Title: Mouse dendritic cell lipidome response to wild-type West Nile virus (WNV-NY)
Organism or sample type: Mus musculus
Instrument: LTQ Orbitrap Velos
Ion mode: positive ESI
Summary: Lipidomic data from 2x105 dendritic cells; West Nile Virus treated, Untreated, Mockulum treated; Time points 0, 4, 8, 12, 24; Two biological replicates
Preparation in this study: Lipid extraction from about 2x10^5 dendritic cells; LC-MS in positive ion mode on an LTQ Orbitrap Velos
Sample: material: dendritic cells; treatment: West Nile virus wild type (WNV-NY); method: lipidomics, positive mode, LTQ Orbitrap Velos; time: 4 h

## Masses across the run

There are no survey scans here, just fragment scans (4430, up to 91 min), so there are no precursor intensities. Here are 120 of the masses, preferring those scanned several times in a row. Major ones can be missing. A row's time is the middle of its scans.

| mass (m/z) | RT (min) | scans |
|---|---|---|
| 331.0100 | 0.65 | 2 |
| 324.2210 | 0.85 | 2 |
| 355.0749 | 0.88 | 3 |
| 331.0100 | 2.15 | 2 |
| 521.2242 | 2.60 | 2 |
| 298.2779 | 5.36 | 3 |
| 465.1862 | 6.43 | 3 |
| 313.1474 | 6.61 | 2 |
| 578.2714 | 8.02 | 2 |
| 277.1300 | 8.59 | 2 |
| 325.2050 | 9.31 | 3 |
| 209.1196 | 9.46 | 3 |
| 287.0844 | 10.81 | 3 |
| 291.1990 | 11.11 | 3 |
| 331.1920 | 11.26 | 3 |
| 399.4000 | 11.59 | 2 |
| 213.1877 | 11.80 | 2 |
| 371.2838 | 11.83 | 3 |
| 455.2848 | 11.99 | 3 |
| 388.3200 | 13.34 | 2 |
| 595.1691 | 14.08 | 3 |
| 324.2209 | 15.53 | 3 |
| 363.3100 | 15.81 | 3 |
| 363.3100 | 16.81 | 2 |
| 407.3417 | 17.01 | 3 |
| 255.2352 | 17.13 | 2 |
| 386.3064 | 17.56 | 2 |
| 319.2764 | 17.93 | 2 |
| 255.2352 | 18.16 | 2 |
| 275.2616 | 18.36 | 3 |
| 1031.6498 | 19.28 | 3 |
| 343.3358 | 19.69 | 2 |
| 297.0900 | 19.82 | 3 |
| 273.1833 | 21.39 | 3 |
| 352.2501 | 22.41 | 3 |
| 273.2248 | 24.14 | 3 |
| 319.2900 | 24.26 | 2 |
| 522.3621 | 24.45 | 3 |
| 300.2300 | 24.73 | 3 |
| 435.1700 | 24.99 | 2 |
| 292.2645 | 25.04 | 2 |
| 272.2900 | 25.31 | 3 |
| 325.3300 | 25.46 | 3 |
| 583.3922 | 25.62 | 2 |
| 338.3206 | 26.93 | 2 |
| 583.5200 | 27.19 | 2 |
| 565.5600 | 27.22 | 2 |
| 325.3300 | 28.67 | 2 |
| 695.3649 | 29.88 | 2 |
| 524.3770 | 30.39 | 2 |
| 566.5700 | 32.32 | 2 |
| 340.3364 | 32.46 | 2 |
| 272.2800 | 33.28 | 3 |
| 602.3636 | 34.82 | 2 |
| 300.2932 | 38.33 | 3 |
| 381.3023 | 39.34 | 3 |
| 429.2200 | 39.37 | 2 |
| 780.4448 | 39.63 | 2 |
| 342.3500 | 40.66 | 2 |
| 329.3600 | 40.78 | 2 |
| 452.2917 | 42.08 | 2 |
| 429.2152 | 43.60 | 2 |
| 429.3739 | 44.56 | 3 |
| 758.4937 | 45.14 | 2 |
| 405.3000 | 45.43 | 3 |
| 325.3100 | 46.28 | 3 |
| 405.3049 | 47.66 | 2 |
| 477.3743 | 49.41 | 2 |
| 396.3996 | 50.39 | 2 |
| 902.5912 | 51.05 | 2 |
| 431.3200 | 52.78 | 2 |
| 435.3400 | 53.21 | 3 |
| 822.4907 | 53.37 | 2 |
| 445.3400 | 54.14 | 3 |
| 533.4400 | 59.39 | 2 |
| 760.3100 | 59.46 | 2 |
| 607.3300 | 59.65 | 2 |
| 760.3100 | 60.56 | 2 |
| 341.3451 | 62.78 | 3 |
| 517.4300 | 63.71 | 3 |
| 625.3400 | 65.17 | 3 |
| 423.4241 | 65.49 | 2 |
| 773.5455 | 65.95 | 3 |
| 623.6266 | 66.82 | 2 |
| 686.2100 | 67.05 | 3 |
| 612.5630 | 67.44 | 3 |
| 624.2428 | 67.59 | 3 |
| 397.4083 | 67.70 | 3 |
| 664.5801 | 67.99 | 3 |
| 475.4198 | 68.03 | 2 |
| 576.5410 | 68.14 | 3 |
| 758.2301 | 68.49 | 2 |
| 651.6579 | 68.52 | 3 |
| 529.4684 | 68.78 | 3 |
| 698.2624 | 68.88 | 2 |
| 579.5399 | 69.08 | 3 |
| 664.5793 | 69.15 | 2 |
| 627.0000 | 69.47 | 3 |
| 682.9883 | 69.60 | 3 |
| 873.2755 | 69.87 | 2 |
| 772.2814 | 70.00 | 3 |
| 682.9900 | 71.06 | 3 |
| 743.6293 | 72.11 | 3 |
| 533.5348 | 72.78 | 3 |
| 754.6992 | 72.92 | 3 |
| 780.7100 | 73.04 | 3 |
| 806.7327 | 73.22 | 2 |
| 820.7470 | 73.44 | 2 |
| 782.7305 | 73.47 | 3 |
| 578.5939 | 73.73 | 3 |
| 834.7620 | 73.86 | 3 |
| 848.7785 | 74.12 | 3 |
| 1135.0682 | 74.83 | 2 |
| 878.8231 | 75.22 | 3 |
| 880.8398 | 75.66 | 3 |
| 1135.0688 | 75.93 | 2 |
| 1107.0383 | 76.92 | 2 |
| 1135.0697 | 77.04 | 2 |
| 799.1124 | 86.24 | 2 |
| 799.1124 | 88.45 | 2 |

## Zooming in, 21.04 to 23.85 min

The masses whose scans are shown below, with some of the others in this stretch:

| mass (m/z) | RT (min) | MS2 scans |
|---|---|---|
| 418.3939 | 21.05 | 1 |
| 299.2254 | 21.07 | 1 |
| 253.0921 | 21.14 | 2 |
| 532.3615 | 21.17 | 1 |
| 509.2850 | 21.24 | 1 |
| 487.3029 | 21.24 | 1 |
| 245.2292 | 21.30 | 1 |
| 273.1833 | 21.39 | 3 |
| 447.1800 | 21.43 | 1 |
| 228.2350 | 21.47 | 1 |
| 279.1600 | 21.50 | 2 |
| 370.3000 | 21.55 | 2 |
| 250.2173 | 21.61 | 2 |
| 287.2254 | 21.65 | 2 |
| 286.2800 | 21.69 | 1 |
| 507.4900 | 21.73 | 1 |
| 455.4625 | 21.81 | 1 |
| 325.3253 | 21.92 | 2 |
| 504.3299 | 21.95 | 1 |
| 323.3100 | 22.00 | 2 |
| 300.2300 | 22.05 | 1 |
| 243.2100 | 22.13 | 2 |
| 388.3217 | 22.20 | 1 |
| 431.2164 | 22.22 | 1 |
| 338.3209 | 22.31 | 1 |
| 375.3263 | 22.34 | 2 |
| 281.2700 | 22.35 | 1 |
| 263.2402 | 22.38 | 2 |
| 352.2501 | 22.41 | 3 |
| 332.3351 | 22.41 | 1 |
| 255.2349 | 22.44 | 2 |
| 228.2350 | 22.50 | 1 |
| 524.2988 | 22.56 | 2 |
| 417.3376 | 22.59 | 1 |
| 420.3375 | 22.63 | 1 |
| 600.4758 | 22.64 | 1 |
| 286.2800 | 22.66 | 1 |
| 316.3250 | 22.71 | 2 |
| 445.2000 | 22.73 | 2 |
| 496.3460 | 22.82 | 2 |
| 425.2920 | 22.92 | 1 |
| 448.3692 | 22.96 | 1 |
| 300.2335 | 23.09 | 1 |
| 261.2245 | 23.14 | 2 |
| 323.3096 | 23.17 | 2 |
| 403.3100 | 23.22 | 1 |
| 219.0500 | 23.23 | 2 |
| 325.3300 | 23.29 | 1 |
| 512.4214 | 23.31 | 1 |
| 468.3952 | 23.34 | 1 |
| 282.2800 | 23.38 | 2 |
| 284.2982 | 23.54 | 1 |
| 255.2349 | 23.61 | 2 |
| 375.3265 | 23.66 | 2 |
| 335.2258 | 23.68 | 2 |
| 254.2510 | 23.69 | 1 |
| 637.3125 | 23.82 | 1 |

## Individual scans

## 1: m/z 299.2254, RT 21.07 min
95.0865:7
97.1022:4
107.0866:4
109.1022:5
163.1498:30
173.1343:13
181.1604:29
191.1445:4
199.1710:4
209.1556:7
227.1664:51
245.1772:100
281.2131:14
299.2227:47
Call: Ion C17H31O4+, likely [M+H]+ of C17H30O4; structure open.
Candidates for C17H30O4 [M+H]+, with the chance of each: 1,6-dioxacyclononadecane-7,19-dione, O=C1CCCCCCCCCCCC(=O)OCCCCO1, p=0.29 | 3-methyl-1,5-dioxacyclooctadecane-6,18-dione, CC1COC(=O)CCCCCCCCCCCC(=O)OC1, p=0.20 | other, p=0.51
Fragment ions: 95.0865 C7H11+ | 97.1022 C7H13+ | 109.1022 C8H13+ (loss of C9H18O4) | 163.1498 C12H19+ (loss of C5H12O4) | 181.1604 C12H21O+ (loss of C5H10O3) | 199.1710 C12H23O2+ (loss of C5H8O2) | 209.1556 C13H21O2+ (loss of C4H10O2) | 227.1664 C13H23O3+ (loss of C4H8O) | 245.1772 C13H25O4+ (loss of C4H6) | 281.2131 C17H29O3+ (loss of H2O) | 299.2227 C17H31O4+ precursor

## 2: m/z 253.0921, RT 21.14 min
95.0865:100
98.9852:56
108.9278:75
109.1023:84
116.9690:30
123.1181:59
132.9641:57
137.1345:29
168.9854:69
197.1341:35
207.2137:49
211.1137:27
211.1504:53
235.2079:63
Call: Small ions: 123.1181 C9H15+, 109.1023 C8H13+, 95.0865 C7H11+. No confident formula. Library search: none.

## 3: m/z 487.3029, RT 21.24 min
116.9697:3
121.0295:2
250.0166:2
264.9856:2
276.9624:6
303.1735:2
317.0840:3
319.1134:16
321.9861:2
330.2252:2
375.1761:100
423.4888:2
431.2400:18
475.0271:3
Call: Ion C29H44O4P+, likely [M+H]+ of C29H43O4P; structure open. Likely class: Organic phosphoric acids and derivatives.
Candidates for C29H43O4P [M+H]+, with the chance of each: CC(C)(C)c1cc2c(c(C(C)(C)C)c1)OP(=O)(O)Oc1c(cc(C(C)(C)C)cc1C(C)(C)C)C2, p=0.53 | CC(C)(C)c1ccc2c(C(C)(C)C)c1Cc1c(C(C)(C)C)ccc(c1C(C)(C)C)OP(=O)(O)O2, p=0.04 | COP1(=O)Oc2c(cc(C(C)(C)C)cc2C(C)(C)C)-c2cc(C(C)(C)C)cc(C(C)(C)C)c2O1, p=0.04 | CC(C)(C)c1cc2c(c(C(C)(C)C)c1)Cc1c(cc(C(C)(C)C)cc1C(C)(C)C)OP(=O)(O)O2, p=0.04 | other, p=0.35
Fragment ions: 319.1134 C17H20O4P+ (loss of C12H24) | 375.1761 C21H28O4P+ (loss of C8H16) | 431.2400 C25H36O4P+ (loss of C4H8)

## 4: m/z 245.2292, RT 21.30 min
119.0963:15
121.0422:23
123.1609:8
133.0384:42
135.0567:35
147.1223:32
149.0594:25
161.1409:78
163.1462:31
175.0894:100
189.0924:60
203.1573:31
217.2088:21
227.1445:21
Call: Ion formula probably C18H29+. May be an in-source fragment. Some main peaks are unassigned, so the spectrum may be mixed.

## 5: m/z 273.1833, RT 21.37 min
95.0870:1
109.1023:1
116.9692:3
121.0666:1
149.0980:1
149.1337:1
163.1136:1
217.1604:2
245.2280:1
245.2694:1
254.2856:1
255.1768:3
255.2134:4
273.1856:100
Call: Small ions: 163.1136 C11H15O+, 149.1337 C11H17+, 149.0980 C10H13O+, 121.0666 C8H9O+, 109.1023 C8H13+, 95.0870 C7H11+. No confident formula. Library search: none.

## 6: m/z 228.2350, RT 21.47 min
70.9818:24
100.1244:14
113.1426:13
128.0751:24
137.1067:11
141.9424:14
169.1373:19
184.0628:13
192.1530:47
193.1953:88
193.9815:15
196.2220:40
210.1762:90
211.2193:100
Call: No confident formula. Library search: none.

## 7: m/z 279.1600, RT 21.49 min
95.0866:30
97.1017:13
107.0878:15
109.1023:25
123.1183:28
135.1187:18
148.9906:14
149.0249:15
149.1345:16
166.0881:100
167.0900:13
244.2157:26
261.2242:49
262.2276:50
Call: Small ions: 149.1345 C11H17+, 135.1187 C10H15+, 123.1183 C9H15+, 109.1023 C8H13+, 97.1017 C7H13+, 95.0866 C7H11+. No confident formula. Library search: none.

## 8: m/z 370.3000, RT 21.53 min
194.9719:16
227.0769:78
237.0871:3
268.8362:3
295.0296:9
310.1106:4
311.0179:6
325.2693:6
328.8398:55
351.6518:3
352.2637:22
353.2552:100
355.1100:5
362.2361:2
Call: Ion formula probably C21H40NO4+. A better scan would help confirm this. Some main peaks are unassigned, so the spectrum may be mixed.

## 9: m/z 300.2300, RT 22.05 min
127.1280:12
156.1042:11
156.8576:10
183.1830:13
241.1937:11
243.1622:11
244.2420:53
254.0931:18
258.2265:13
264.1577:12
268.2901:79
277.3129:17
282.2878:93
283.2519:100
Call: Small ions: 156.1042 C8H14NO2+. No confident formula. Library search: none.

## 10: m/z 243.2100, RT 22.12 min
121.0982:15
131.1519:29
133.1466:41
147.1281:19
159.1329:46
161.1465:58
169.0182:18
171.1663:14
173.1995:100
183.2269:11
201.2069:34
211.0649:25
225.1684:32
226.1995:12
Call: No confident formula. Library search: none.

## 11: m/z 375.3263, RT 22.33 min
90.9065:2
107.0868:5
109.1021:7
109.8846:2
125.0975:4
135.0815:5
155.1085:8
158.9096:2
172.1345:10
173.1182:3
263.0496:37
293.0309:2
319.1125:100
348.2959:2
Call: Small ions: 155.1085 C9H15O2+, 109.1021 C8H13+, 107.0868 C8H11+. No confident formula. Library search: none.

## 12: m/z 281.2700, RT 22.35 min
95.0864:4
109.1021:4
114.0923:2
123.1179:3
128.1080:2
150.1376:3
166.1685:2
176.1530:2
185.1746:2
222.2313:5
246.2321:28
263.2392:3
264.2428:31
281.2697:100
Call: Ion formula probably C18H34NO+. What was isolated is the M+1 isotope of that ion.

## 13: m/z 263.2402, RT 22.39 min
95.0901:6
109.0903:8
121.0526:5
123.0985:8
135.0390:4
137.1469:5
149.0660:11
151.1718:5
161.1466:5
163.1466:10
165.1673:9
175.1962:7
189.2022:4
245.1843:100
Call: Composition C18H31O+; not identified further. A better scan would help confirm this. Some main peaks are unassigned, so the spectrum may be mixed.

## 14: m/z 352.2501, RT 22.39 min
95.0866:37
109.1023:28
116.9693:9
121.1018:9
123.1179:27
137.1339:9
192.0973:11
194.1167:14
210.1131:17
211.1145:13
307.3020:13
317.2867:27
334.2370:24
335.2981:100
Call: Small ions: 137.1339 C10H17+, 123.1179 C9H15+, 121.1018 C9H13+, 109.1023 C8H13+, 95.0866 C7H11+. No confident formula. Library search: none.

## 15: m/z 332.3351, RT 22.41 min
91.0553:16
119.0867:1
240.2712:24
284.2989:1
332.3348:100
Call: [M]+ of C23H42N: Benzyl-dimethyl-tetradecylammonium, CCCCCCCCCCCCCC[N+](C)(C)Cc1ccccc1, or an isomer much like it.
Candidates for C23H42N [M]+, with the chance of each: Benzyl-dimethyl-tetradecylammonium, CCCCCCCCCCCCCC[N+](C)(C)Cc1ccccc1, p=0.49 | other, p=0.51
Fragment ions: 91.0553 C7H7+ | 240.2712 C16H34N+ (loss of C7H8) | 332.3348 C23H42N+ precursor

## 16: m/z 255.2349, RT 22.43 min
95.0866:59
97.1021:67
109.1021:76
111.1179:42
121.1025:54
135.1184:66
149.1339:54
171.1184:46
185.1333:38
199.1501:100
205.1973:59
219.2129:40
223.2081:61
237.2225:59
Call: Neutral losses: CH4O to 223.2081, 2 H2O to 219.2129. Small ions: 111.1179 C8H15+, 95.0866 C7H11+. No confident formula. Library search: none.

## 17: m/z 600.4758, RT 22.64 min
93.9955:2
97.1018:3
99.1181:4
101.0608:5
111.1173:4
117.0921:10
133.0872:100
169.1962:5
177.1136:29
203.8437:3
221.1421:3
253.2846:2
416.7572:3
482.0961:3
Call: [M+NH4]+ of C30H62O10; probably Polidocanol, CCCCCCCCCCCCOCCOCCOCCOCCOCCOCCOCCOCCOCCO or a near isomer. Likely class: Organooxygen compounds.
Fragment ions: 99.1181 C7H15+ | 101.0608 C5H9O2+ | 117.0921 C6H13O2+ | 133.0872 C6H13O3+ | 169.1962 C12H25+ | 177.1136 C8H17O4+

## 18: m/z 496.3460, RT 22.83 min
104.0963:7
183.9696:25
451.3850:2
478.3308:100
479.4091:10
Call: Composition C24H51NO7P+; not identified further. A better scan would help confirm this.

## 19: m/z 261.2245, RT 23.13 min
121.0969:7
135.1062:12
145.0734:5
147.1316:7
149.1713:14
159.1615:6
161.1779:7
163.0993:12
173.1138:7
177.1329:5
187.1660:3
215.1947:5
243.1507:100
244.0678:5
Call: No confident formula. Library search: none.

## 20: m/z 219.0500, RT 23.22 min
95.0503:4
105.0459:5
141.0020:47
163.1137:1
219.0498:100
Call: [M+H]+ of C12H10O2S; probably Diphenylsulfone, O=S(=O)(c1ccccc1)c1ccccc1 or a near isomer. Likely class: Benzene and substituted derivatives.
Candidates for C12H10O2S [M+H]+, with the chance of each: Diphenylsulfone, O=S(=O)(c1ccccc1)c1ccccc1, p=0.46 | other, p=0.54
Fragment ions: 95.0503 C6H7O+ (loss of C6H4OS) | 141.0020 C6H5O2S+ (loss of C6H6) | 219.0498 C12H11O2S+ precursor

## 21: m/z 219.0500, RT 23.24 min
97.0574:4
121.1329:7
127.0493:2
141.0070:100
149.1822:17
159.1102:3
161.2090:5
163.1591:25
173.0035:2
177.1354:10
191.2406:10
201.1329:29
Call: Ion formula probably C12H11O2S+. A better scan would help confirm this. Some main peaks are unassigned, so the spectrum may be mixed.

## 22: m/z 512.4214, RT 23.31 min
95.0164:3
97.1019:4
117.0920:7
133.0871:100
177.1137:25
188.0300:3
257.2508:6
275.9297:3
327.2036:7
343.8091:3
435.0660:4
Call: No confident formula. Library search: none.

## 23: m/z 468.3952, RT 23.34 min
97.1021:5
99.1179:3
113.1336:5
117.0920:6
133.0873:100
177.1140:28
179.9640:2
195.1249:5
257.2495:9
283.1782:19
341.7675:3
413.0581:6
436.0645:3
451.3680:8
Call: [M+NH4]+ of C24H50O7; a weak lead is Hexaethylene glycol monododecyl ether, CCCCCCCCCCCCOCCOCCOCCOCCOCCOCCO or something close to it.
Candidates for C24H50O7 [M+NH4]+, with the chance of each: Hexaethylene glycol monododecyl ether, CCCCCCCCCCCCOCCOCCOCCOCCOCCOCCO, p=0.33 | other, p=0.67
Fragment ions: 97.1021 C7H13+ | 113.1336 C8H17+ | 117.0920 C6H13O2+ | 195.1249 C8H19O5+ | 257.2495 C16H33O2+ | 283.1782 C12H27O7+ (loss of C12H27N) | 451.3680 C24H51O7+ (loss of NH3)

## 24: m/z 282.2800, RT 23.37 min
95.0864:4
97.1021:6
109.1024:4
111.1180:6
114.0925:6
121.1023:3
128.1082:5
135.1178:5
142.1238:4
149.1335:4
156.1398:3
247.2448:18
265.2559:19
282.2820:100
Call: A weak lead: FA 18:1 amide, C18H35NO, [M+H]+.
Fragment ions: 95.0864 C7H11+ (loss of C11H25NO) | 97.1021 C7H13+ (loss of C11H23NO) | 109.1024 C8H13+ (loss of C10H23NO) | 111.1180 C8H15+ (loss of C10H21NO) | 114.0925 C6H12NO+ (loss of C12H24) | 121.1023 C9H13+ | 128.1082 C7H14NO+ (loss of C11H22) | 135.1178 C10H15+ | 142.1238 C8H16NO+ (loss of C10H20) | 149.1335 C11H17+ | 156.1398 C9H18NO+ (loss of C9H18) | 247.2448 C18H31+ (loss of H2O + NH3) | 265.2559 C18H33O+ (loss of NH3) | 282.2820 C18H36NO+ precursor

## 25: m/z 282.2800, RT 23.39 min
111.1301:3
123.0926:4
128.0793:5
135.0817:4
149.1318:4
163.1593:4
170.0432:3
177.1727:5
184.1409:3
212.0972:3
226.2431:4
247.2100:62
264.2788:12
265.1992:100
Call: Composition C18H36NO+; not identified further. A better scan would help confirm this. Some main peaks are unassigned, so the spectrum may be mixed.

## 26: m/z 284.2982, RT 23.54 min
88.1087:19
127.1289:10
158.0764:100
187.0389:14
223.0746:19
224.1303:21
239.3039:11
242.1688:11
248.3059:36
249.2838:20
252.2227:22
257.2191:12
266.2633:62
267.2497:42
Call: No confident formula. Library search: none.

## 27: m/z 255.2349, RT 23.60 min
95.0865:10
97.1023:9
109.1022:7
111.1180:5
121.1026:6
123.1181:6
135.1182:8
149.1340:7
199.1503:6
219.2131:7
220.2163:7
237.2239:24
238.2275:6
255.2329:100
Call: Composition C16H31O2+; not identified further.
Fragment ions: 95.0865 C7H11+ (loss of C9H20O2) | 97.1023 C7H13+ (loss of C9H18O2) | 109.1022 C8H13+ (loss of C8H18O2) | 111.1180 C8H15+ (loss of C8H16O2) | 121.1026 C9H13+ | 123.1181 C9H15+ (loss of C7H16O2) | 135.1182 C10H15+ | 219.2131 C16H27+ (loss of 2 H2O) | 237.2239 C16H29O+ (loss of H2O) | 255.2329 C16H31O2+ precursor

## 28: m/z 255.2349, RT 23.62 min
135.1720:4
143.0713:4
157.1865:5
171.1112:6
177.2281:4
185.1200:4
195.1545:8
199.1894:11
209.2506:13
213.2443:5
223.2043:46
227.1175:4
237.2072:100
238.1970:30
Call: Composition C16H31O2+; not identified further. A better scan would help confirm this. Some main peaks are unassigned, so the spectrum may be mixed.

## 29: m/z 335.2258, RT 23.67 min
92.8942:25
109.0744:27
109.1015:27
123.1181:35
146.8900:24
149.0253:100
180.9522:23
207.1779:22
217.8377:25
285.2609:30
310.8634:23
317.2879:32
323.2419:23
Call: Small ions: 123.1181 C9H15+, 109.1015 C8H13+. No confident formula. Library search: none.

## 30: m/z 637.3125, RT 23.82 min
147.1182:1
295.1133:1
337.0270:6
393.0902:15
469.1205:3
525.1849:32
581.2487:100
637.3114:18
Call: Neutral losses: C4H8 to 581.2487. Candidate ion formulas, none certain: C29H49O15+ 0.87. The first would be C29H48O15 as [M+H]+. If C29H49O15+: fragments: 581.2487 C25H41O15+, 525.1849 C21H33O15+, 393.0902 C11H21O15+. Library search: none.

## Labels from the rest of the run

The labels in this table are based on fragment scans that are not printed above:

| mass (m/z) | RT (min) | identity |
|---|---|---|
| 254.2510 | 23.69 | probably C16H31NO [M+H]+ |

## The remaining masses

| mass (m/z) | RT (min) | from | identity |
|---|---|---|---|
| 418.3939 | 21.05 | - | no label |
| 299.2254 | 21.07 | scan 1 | probably C17H30O4 [M+H]+ |
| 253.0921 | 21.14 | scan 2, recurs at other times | no label (perhaps background, or a peak's tail) |
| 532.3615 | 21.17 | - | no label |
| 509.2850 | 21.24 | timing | probably [M+Na]+ of the molecule that gives 487.3029 (C29H43O4P) |
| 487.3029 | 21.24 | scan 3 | probably C29H43O4P [M+H]+ |
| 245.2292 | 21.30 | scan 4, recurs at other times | tentatively C18H29+ (the spectrum may be mixed) (perhaps background, or a peak's tail) |
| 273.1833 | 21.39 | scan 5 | no label |
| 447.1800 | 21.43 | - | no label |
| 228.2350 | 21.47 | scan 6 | no label |
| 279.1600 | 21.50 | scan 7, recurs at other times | no label (perhaps background, or a peak's tail) |
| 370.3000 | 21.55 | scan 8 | tentatively C21H40NO4+ (the spectrum may be mixed) |
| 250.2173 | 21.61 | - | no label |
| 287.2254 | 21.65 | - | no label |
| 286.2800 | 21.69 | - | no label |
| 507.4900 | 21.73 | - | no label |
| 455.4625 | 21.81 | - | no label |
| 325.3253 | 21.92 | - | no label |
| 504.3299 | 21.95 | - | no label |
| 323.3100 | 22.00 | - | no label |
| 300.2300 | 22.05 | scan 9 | no label |
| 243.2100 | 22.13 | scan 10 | no label |
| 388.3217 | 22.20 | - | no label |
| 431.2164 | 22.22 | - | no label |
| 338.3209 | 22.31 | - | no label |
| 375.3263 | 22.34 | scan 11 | no label |
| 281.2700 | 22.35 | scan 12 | perhaps an isotope peak of C18H34NO+ |
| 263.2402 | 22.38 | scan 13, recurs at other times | probably C18H31O+ (the spectrum may be mixed) (perhaps background, or a peak's tail) |
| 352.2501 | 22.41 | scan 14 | no label |
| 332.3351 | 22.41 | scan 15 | Benzyl-dimethyl-tetradecylammonium or an isomer, C23H42N [M]+, usually a lab contaminant |
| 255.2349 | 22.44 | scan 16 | no label |
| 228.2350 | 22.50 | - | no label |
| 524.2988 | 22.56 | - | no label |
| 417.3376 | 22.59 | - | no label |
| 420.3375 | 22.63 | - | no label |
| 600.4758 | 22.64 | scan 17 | likely Polidocanol or an isomer, C30H62O10 [M+NH4]+, usually a lab contaminant |
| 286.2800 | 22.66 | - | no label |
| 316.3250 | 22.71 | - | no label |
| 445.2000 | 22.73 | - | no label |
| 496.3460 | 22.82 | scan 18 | probably C24H51NO7P+ |
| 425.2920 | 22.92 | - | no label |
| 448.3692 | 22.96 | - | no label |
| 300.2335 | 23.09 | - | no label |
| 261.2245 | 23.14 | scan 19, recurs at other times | no label (perhaps background, or a peak's tail) |
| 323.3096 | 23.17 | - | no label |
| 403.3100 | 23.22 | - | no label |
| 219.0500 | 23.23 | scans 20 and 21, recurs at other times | likely Diphenylsulfone or an isomer, C12H10O2S [M+H]+, usually a lab contaminant (perhaps background, or a peak's tail) |
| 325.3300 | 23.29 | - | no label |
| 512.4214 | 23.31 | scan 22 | no label |
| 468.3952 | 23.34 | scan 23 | tentatively Hexaethylene glycol monododecyl ether or an isomer, C24H50O7 [M+NH4]+, usually a lab contaminant |
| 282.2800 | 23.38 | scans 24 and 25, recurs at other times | tentatively FA 18:1 amide, C18H35NO [M+H]+, usually a lab contaminant (perhaps background, or a peak's tail) |
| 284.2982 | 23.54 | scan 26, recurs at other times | no label (perhaps background, or a peak's tail) |
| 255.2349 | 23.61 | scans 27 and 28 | C16H31O2+ |
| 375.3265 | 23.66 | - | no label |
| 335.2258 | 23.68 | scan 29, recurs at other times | no label (perhaps background, or a peak's tail) |
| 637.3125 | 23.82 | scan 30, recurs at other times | no label (perhaps background, or a peak's tail) |

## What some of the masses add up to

- At 21.24 min, 2 masses probably come from one molecule, C29H43O4P: 487.3029 [M+H]+ and 509.2850 [M+Na]+.